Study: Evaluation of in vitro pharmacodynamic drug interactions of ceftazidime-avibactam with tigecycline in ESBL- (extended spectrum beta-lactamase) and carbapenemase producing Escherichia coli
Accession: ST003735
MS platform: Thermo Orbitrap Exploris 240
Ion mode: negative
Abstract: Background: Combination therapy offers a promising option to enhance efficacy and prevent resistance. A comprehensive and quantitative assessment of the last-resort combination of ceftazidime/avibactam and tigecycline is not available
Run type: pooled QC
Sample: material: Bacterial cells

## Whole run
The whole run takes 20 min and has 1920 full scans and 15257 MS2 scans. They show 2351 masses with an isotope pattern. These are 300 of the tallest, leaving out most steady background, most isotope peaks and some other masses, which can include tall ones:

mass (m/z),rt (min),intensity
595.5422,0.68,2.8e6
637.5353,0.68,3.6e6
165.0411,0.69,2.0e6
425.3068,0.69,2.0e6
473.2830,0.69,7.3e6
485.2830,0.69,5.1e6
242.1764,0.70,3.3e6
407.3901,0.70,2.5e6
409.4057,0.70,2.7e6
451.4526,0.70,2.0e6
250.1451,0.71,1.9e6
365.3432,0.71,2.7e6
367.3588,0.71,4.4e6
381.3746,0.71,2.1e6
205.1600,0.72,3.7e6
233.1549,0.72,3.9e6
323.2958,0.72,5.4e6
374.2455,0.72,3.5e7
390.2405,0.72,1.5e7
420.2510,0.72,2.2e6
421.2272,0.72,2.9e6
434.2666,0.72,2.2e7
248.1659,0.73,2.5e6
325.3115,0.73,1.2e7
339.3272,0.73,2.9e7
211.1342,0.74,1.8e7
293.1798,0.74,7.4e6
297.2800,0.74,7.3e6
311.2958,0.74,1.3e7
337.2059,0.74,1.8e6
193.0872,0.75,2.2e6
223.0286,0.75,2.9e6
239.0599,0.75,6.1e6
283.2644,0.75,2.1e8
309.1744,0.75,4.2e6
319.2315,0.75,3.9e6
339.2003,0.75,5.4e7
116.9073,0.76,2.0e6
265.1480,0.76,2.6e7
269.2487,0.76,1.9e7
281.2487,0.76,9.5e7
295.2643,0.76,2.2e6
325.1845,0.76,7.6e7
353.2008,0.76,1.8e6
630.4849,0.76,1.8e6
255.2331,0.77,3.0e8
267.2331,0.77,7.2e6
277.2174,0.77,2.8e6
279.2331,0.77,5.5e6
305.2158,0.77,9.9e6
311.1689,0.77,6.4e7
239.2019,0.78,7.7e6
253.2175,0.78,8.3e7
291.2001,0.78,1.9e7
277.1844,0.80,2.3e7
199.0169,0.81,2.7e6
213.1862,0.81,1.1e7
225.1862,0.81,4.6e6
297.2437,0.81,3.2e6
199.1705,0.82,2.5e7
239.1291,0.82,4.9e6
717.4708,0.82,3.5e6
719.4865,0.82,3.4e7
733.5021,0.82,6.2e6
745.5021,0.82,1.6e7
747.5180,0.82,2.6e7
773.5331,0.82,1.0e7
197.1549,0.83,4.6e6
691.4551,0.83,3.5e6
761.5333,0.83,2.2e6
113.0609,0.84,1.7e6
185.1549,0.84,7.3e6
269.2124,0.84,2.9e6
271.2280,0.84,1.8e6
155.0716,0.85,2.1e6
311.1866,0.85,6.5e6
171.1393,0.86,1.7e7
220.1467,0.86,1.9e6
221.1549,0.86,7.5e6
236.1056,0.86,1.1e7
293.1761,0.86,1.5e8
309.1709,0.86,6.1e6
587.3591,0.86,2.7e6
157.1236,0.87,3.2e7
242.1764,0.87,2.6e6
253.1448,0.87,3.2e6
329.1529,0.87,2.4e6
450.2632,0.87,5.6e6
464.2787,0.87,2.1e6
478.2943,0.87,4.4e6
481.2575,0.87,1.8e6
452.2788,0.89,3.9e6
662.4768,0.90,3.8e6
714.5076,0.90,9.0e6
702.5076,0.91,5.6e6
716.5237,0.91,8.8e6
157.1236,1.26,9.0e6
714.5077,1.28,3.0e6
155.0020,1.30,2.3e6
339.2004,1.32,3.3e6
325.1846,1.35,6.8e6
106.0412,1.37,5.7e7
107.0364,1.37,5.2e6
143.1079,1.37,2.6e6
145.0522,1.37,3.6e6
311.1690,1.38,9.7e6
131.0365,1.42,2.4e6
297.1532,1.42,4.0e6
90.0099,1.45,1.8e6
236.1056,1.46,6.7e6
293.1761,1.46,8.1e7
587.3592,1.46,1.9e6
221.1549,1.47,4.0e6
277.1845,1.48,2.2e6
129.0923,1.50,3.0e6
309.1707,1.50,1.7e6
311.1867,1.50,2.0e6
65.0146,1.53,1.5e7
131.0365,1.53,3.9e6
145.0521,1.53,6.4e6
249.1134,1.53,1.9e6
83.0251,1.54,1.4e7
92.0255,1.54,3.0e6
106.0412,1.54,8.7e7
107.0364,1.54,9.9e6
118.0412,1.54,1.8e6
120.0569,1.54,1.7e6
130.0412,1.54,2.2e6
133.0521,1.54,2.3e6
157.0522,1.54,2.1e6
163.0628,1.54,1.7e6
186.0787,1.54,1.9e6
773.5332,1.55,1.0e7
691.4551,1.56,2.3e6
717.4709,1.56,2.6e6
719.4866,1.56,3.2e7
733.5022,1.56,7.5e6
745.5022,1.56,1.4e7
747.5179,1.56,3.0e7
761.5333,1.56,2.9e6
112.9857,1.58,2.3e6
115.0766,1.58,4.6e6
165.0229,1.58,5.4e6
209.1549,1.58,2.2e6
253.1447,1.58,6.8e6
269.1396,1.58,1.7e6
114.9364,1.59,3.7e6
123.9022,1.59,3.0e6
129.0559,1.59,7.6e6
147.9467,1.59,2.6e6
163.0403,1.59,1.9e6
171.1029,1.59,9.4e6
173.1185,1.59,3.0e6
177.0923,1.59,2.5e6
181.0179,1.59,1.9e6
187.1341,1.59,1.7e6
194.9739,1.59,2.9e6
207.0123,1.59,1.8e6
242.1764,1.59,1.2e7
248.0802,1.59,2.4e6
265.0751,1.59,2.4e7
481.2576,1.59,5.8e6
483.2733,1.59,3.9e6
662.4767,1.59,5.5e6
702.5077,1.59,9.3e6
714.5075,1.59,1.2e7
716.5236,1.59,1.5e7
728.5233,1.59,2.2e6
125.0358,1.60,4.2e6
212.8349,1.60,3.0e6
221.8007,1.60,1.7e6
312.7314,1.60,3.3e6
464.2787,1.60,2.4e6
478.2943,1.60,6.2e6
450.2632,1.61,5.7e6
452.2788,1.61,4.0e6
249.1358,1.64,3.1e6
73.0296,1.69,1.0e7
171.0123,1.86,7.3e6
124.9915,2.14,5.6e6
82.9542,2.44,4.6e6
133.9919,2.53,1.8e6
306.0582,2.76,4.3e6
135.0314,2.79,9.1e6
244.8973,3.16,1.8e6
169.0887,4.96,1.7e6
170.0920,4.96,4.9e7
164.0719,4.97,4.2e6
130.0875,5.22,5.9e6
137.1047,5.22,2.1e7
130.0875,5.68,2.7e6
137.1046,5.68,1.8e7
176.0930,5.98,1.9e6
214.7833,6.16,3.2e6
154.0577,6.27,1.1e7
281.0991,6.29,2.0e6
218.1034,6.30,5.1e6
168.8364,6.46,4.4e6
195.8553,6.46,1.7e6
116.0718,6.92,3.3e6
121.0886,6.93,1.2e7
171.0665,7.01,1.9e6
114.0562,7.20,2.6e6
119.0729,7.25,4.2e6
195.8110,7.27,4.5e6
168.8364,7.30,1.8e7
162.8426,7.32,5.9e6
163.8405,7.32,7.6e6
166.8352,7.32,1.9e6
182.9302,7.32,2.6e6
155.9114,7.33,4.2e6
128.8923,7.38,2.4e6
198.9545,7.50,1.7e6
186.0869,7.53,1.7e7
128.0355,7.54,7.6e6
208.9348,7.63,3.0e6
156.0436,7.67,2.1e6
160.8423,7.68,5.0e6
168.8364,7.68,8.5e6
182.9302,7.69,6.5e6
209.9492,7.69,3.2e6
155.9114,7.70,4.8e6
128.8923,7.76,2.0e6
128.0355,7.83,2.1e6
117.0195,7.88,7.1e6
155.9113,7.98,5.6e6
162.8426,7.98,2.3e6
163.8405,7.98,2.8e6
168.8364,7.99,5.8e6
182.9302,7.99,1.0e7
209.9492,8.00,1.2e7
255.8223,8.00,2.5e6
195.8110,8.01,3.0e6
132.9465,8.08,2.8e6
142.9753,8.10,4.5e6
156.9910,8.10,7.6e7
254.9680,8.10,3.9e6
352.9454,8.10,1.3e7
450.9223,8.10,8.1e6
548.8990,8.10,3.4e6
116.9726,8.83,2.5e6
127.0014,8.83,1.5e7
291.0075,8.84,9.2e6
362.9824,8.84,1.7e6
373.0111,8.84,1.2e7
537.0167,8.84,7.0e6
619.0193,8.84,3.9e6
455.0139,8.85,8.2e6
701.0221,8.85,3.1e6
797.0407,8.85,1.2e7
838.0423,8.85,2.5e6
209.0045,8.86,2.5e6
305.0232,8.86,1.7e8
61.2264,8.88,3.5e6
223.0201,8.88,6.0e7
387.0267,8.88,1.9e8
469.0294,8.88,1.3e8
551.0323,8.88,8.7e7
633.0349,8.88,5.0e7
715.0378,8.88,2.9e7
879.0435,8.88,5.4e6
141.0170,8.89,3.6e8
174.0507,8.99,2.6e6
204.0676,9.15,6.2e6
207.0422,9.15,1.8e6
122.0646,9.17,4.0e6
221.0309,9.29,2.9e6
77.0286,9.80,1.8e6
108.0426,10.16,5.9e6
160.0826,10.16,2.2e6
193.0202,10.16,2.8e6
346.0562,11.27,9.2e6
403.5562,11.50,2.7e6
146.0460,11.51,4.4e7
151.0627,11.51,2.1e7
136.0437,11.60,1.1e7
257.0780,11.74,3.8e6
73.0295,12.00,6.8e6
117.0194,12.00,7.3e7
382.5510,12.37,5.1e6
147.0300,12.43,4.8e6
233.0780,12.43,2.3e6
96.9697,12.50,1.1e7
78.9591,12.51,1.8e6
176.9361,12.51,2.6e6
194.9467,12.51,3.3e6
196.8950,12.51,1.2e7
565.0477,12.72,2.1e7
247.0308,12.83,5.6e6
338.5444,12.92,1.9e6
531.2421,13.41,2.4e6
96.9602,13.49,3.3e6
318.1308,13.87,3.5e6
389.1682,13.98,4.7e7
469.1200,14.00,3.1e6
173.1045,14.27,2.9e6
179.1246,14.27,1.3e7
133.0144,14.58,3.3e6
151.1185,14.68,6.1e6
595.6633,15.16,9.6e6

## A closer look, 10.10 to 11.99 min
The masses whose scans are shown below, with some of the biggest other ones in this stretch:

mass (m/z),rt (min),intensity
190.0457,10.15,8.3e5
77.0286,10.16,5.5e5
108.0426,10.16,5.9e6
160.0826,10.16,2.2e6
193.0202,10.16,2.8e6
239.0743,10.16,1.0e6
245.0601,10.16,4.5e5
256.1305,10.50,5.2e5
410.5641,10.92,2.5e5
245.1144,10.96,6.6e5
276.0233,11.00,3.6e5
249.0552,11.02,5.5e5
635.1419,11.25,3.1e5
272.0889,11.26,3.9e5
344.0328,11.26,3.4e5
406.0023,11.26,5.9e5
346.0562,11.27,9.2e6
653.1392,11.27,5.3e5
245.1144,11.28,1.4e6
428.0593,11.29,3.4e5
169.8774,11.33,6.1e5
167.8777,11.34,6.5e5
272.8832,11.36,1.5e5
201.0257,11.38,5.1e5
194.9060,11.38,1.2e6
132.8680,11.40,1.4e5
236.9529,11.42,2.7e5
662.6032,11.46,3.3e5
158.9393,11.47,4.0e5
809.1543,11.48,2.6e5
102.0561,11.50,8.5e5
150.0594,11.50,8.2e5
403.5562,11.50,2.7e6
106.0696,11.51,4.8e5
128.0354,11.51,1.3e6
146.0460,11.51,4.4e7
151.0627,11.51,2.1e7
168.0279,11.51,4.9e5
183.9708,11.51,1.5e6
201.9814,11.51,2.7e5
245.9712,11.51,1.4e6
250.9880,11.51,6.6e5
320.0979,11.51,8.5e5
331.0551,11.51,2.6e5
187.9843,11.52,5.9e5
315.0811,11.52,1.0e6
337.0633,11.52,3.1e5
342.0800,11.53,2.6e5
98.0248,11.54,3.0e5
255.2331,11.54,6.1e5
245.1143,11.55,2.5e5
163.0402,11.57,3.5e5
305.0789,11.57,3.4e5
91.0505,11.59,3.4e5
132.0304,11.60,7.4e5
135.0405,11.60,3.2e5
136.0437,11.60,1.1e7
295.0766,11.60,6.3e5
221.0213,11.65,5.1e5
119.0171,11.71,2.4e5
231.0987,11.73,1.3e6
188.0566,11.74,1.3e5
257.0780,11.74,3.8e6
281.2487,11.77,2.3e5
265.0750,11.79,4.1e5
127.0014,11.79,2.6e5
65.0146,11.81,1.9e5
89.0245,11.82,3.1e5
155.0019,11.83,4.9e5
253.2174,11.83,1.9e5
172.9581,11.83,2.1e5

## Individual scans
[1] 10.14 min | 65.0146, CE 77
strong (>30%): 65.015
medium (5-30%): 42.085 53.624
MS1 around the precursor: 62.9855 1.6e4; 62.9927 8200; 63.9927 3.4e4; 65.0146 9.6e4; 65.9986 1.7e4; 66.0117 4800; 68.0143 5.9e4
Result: Best ion formula, uncertain: C3HN2-. This scan alone may not settle the call.

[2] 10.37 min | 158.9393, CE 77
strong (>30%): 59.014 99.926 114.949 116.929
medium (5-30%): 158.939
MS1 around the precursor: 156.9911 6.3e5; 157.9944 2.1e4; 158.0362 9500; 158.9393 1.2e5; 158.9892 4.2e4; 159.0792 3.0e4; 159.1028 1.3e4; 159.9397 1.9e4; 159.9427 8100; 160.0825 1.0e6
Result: Reads as inorganic or metal-containing ion. Estimated probability 0.80.

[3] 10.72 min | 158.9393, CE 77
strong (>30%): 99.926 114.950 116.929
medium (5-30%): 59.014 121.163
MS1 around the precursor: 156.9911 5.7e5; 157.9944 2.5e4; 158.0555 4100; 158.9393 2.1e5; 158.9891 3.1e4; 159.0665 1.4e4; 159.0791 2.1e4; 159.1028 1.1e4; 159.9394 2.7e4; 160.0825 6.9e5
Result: Reads as inorganic or metal-containing ion. Estimated probability 0.80.

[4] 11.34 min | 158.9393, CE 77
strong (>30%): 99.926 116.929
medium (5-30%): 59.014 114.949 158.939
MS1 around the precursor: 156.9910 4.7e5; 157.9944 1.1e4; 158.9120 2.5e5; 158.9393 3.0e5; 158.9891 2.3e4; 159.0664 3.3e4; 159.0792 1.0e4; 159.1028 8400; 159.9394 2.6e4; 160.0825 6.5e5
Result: Reads as inorganic or metal-containing ion. Estimated probability 0.80. The spectrum may be mixed.

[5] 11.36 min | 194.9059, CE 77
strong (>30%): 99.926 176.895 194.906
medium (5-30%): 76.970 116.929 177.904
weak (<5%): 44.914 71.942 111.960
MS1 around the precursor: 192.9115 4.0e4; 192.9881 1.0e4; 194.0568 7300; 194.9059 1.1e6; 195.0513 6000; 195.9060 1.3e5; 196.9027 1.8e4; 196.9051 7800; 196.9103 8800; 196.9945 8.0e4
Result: Reads as inorganic or metal-containing ion. Estimated probability 0.80.

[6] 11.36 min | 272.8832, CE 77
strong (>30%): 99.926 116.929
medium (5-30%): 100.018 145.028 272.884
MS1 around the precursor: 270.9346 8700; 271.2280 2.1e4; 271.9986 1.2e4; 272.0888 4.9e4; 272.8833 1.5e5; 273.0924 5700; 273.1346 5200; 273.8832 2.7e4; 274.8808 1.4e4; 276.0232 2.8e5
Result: Reads as inorganic or metal-containing ion. Estimated probability 0.65.

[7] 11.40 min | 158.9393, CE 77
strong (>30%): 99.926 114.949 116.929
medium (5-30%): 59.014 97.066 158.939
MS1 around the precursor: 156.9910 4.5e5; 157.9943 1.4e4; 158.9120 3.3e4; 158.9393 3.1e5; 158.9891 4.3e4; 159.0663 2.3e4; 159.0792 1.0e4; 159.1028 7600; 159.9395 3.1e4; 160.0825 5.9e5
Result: Reads as inorganic or metal-containing ion. Estimated probability 0.80.

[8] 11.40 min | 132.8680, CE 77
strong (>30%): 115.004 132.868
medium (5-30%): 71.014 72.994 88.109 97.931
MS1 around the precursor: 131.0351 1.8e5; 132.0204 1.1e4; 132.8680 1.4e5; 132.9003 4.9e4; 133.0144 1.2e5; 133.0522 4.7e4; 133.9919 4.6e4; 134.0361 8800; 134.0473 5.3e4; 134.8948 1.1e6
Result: No confident formula. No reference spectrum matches. The spectrum may be mixed.

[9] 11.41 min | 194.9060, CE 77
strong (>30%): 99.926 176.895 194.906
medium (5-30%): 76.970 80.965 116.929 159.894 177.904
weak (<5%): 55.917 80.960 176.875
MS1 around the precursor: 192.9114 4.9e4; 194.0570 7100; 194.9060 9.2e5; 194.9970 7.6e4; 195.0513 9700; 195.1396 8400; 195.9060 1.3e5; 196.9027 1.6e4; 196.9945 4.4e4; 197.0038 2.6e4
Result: Reads as inorganic or metal-containing ion. Estimated probability 0.80.

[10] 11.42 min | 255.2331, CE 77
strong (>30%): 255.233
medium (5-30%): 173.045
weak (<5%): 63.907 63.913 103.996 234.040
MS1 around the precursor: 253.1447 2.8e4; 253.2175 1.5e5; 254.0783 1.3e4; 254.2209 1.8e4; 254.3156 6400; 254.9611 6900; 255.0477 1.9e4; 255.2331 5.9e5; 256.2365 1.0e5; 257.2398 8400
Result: Best ion formula, uncertain: C16H31O2-.

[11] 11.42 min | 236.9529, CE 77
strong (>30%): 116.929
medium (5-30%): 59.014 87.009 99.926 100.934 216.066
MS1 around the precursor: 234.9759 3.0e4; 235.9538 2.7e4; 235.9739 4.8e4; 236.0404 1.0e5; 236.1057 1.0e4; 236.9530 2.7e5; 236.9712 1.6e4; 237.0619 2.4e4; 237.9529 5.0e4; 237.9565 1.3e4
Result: Reads as inorganic or metal-containing ion. This scan alone may not settle the call. Estimated probability 0.78.

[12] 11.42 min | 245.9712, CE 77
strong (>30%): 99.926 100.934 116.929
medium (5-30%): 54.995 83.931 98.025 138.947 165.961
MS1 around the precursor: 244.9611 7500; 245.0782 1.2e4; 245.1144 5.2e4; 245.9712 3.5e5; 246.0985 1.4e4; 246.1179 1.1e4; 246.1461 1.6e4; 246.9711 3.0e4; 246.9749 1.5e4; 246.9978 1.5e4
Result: Reads as inorganic or metal-containing ion. Estimated probability 0.80.

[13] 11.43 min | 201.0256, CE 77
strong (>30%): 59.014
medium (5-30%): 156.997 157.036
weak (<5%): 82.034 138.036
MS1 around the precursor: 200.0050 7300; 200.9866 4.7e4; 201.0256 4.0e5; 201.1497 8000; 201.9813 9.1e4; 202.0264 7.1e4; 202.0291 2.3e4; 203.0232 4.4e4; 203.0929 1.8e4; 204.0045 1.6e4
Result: Precursor loses CO2 to 157.036. No confident formula. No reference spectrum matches.

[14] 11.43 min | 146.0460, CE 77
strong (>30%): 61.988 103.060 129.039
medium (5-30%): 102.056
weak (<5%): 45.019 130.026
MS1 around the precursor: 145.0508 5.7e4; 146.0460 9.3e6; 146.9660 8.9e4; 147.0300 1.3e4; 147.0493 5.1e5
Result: Composition C5H8NO4-; not identified further. Much of the strong signal is not assigned to this ion.

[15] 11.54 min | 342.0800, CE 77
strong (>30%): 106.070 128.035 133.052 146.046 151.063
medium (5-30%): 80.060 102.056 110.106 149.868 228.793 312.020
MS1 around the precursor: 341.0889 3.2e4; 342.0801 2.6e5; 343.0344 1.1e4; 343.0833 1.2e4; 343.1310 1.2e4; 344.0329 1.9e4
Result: No confident formula. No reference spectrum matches.

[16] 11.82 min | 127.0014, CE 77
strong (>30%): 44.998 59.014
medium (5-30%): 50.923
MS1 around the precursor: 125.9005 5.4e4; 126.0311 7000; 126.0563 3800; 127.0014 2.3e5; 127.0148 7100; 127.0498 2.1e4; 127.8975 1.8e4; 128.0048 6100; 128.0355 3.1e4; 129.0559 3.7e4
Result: Probably not a sample metabolite as such: salt cluster ion, C3H4O4Na-. Estimated probability 0.97.

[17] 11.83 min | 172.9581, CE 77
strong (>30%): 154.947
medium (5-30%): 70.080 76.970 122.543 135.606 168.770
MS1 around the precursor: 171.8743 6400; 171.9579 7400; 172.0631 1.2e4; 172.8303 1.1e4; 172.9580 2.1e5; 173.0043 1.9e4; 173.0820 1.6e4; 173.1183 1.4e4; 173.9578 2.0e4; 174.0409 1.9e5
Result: Composition C2H5O5S2-; not identified further. This scan alone may not settle the call. Estimated probability 0.93.
Peak formulas, by exact mass:
- 154.947 = C2H3O4S2- (H2O lost)
- 76.970 = CHO2S- (CH4O3S lost)

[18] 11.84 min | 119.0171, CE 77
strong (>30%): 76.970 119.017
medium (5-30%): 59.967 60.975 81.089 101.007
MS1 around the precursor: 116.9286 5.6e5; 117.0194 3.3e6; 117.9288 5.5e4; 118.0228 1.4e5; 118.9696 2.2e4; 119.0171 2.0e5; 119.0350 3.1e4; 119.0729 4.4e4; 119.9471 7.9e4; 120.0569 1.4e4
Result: Best ion formula, uncertain: C4H7O2S-. Estimated probability 0.51. Likely class: Sulfonyls.
Peak formulas, by exact mass:
- 119.017 = C4H7O2S- (precursor)
- 101.007 = C4H5OS- (H2O lost)
- 76.970 = CHO2S- (C3H6 lost)
- 60.975 = CHOS- (C3H6O lost)

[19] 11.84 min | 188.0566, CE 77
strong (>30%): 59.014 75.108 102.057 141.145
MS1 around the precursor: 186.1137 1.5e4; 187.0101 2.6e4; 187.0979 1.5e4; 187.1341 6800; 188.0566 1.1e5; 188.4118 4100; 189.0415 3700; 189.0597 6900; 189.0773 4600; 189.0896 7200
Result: Tentatively N-acetyl-dl-glutamic acid, CC(=O)NC(CCC(=O)O)C(=O)O or a related isomer (C7H11NO5, [M-H]-). Estimated probability 0.52.
Peak formulas, by exact mass:
- 102.057 = C4H8NO2- (C3H2O3 lost)
- 59.014 = C2H3O2-
Possible structures for C7H11NO5 [M-H]- (probability):
- N-acetyl-dl-glutamic acid, CC(=O)NC(CCC(=O)O)C(=O)O 41%
- 3-(2-acetamidoethoxy)-3-oxopropanoic acid, CC(=O)NCCOC(=O)CC(=O)O 3%
- not listed 56%

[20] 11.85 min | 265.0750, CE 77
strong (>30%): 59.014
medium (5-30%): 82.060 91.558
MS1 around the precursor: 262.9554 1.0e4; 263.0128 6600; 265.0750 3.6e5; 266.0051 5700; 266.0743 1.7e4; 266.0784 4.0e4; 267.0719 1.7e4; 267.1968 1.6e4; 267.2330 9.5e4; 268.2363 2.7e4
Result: Composition C10H17O6S-; not identified further. This scan alone may not settle the call. Estimated probability 0.92.
Peak formulas, by exact mass:
- 59.014 = C2H3O2-

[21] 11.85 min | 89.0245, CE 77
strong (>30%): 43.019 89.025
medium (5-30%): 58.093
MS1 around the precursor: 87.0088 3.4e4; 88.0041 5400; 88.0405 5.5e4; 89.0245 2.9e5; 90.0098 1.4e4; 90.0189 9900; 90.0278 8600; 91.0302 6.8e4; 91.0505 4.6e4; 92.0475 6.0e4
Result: Composition C3H5O3-; not identified further. This scan alone may not settle the call. Estimated probability 0.98.
Peak formulas, by exact mass:
- 89.025 = C3H5O3- (precursor)
- 43.019 = C2H3O- (CH2O2 lost)

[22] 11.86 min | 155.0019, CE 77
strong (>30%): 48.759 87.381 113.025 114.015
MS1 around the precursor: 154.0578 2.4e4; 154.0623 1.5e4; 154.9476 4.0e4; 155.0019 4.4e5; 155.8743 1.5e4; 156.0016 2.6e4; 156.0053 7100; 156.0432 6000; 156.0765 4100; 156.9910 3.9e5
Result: Best ion formula, uncertain: C3H7O5S-. This scan alone may not settle the call. Much of the strong signal is not assigned to this ion.

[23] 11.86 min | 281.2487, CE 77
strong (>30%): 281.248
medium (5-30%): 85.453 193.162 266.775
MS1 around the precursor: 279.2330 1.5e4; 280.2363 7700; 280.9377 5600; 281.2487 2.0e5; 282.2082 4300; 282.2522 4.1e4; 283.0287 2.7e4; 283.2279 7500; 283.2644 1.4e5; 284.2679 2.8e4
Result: Composition C18H33O2-; not identified further. This scan alone may not settle the call.

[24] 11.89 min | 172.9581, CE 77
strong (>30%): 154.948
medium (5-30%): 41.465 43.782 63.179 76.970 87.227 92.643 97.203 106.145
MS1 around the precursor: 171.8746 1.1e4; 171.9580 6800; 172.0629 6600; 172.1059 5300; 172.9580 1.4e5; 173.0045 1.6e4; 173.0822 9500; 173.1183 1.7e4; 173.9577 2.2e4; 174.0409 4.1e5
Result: Composition C2H5O5S2-; not identified further. This scan alone may not settle the call. Estimated probability 0.93.
Peak formulas, by exact mass:
- 154.948 = C2H3O4S2- (H2O lost)
- 76.970 = CHO2S- (CH4O3S lost)

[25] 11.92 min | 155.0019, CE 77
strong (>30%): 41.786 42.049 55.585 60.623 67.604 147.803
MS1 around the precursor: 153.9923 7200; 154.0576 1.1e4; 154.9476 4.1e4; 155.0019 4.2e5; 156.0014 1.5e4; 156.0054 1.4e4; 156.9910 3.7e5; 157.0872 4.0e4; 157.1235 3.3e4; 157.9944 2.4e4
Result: Best ion formula, uncertain: C3H7O5S-. This scan alone may not settle the call. Much of the strong signal is not assigned to this ion.

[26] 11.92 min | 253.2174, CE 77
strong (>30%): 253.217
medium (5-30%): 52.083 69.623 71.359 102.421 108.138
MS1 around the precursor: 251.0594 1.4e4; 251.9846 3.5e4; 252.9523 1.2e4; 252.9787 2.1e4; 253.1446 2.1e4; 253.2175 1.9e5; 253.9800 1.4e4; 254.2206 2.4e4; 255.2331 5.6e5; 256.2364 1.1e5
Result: Composition C16H29O2-; not identified further. This scan alone may not settle the call.

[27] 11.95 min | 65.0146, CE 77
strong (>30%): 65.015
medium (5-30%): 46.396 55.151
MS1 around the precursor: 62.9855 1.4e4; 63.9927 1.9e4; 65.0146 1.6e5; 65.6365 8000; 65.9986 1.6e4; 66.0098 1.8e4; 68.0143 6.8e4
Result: Composition C3HN2-; not identified further. This scan alone may not settle the call.

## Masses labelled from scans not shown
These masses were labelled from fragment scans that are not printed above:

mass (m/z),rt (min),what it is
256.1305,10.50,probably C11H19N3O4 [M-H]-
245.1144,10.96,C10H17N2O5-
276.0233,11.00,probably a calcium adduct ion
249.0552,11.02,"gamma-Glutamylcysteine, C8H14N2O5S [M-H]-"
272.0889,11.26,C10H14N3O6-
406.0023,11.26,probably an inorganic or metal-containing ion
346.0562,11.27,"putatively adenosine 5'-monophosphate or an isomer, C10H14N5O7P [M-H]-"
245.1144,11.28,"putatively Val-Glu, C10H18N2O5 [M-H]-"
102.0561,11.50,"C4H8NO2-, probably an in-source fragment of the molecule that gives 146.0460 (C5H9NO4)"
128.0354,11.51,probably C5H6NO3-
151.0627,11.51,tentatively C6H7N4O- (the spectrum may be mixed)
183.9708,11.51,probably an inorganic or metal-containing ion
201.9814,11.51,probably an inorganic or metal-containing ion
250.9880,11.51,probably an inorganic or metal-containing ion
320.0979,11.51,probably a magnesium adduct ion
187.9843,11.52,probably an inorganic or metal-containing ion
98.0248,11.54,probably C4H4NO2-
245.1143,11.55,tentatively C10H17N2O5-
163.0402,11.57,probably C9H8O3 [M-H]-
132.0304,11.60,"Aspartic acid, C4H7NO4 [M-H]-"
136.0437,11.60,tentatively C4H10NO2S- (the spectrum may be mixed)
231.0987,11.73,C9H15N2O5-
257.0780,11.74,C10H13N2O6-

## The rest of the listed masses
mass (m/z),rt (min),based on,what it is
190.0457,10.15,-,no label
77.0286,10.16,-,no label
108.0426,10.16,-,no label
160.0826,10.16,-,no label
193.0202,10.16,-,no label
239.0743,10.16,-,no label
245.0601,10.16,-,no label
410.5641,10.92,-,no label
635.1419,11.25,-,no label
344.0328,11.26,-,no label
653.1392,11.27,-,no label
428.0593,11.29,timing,probably [M-H+CH3COONa]- of the molecule that gives 346.0562 (putatively adenosine 5'-monophosphate or an isomer)
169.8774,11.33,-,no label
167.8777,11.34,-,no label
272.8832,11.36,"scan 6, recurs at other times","probably an inorganic or metal-containing ion (perhaps background, or a peak's tail)"
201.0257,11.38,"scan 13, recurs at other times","no label (perhaps background, or a peak's tail)"
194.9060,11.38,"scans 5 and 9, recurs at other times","probably an inorganic or metal-containing ion (perhaps background, or a peak's tail)"
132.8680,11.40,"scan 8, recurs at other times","no label (perhaps background, or a peak's tail)"
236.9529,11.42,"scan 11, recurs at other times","probably an inorganic or metal-containing ion (perhaps background, or a peak's tail)"
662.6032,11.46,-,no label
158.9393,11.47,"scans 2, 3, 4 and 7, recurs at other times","probably an inorganic or metal-containing ion (perhaps background, or a peak's tail)"
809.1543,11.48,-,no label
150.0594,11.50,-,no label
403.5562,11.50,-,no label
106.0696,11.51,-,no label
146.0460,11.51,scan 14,"probably C5H8NO4- (the spectrum may be mixed), which with 168.0279, 315.0811 and 102.0561 fits [M-H]- of C5H9NO4"
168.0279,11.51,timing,probably [M+Na-2H]- of the molecule that gives 146.0460 (C5H9NO4)
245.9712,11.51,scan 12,probably an inorganic or metal-containing ion
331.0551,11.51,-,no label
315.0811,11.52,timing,probably [2M+Na-2H]- of the molecule that gives 146.0460 (C5H9NO4)
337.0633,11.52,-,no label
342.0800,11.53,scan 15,no label
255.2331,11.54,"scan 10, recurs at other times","tentatively C16H31O2- (perhaps background, or a peak's tail)"
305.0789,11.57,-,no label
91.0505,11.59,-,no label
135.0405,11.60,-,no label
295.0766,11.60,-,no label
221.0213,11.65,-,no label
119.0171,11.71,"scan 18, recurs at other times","tentatively C4H7O2S- (perhaps background, or a peak's tail)"
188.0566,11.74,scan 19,"tentatively N-acetyl-dl-glutamic acid or an isomer, C7H11NO5 [M-H]-"
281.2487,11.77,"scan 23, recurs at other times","probably C18H33O2- (perhaps background, or a peak's tail)"
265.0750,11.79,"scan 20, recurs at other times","probably C10H17O6S- (perhaps background, or a peak's tail)"
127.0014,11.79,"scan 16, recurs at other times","probably a salt cluster ion (perhaps background, or a peak's tail)"
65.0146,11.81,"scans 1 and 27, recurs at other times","tentatively C3HN2- (perhaps background, or a peak's tail)"
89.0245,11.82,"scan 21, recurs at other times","probably C3H5O3- (perhaps background, or a peak's tail)"
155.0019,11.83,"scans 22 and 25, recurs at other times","tentatively C3H7O5S- (the spectrum may be mixed) (perhaps background, or a peak's tail)"
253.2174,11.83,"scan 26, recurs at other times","probably C16H29O2- (perhaps background, or a peak's tail)"
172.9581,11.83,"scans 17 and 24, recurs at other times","probably C2H5O5S2- (perhaps background, or a peak's tail)"

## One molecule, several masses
- At 11.27 min, 2 masses probably come from one molecule, putatively adenosine 5'-monophosphate or an isomer (C10H14N5O7P): 346.0562 [M-H]- and 428.0593 [M-H+CH3COONa]-.
- At 11.51 min, 4 masses probably come from one molecule, C5H9NO4: 146.0460 [M-H]-, 168.0279 [M+Na-2H]-, 315.0811 [2M+Na-2H]- and 102.0561 fragment.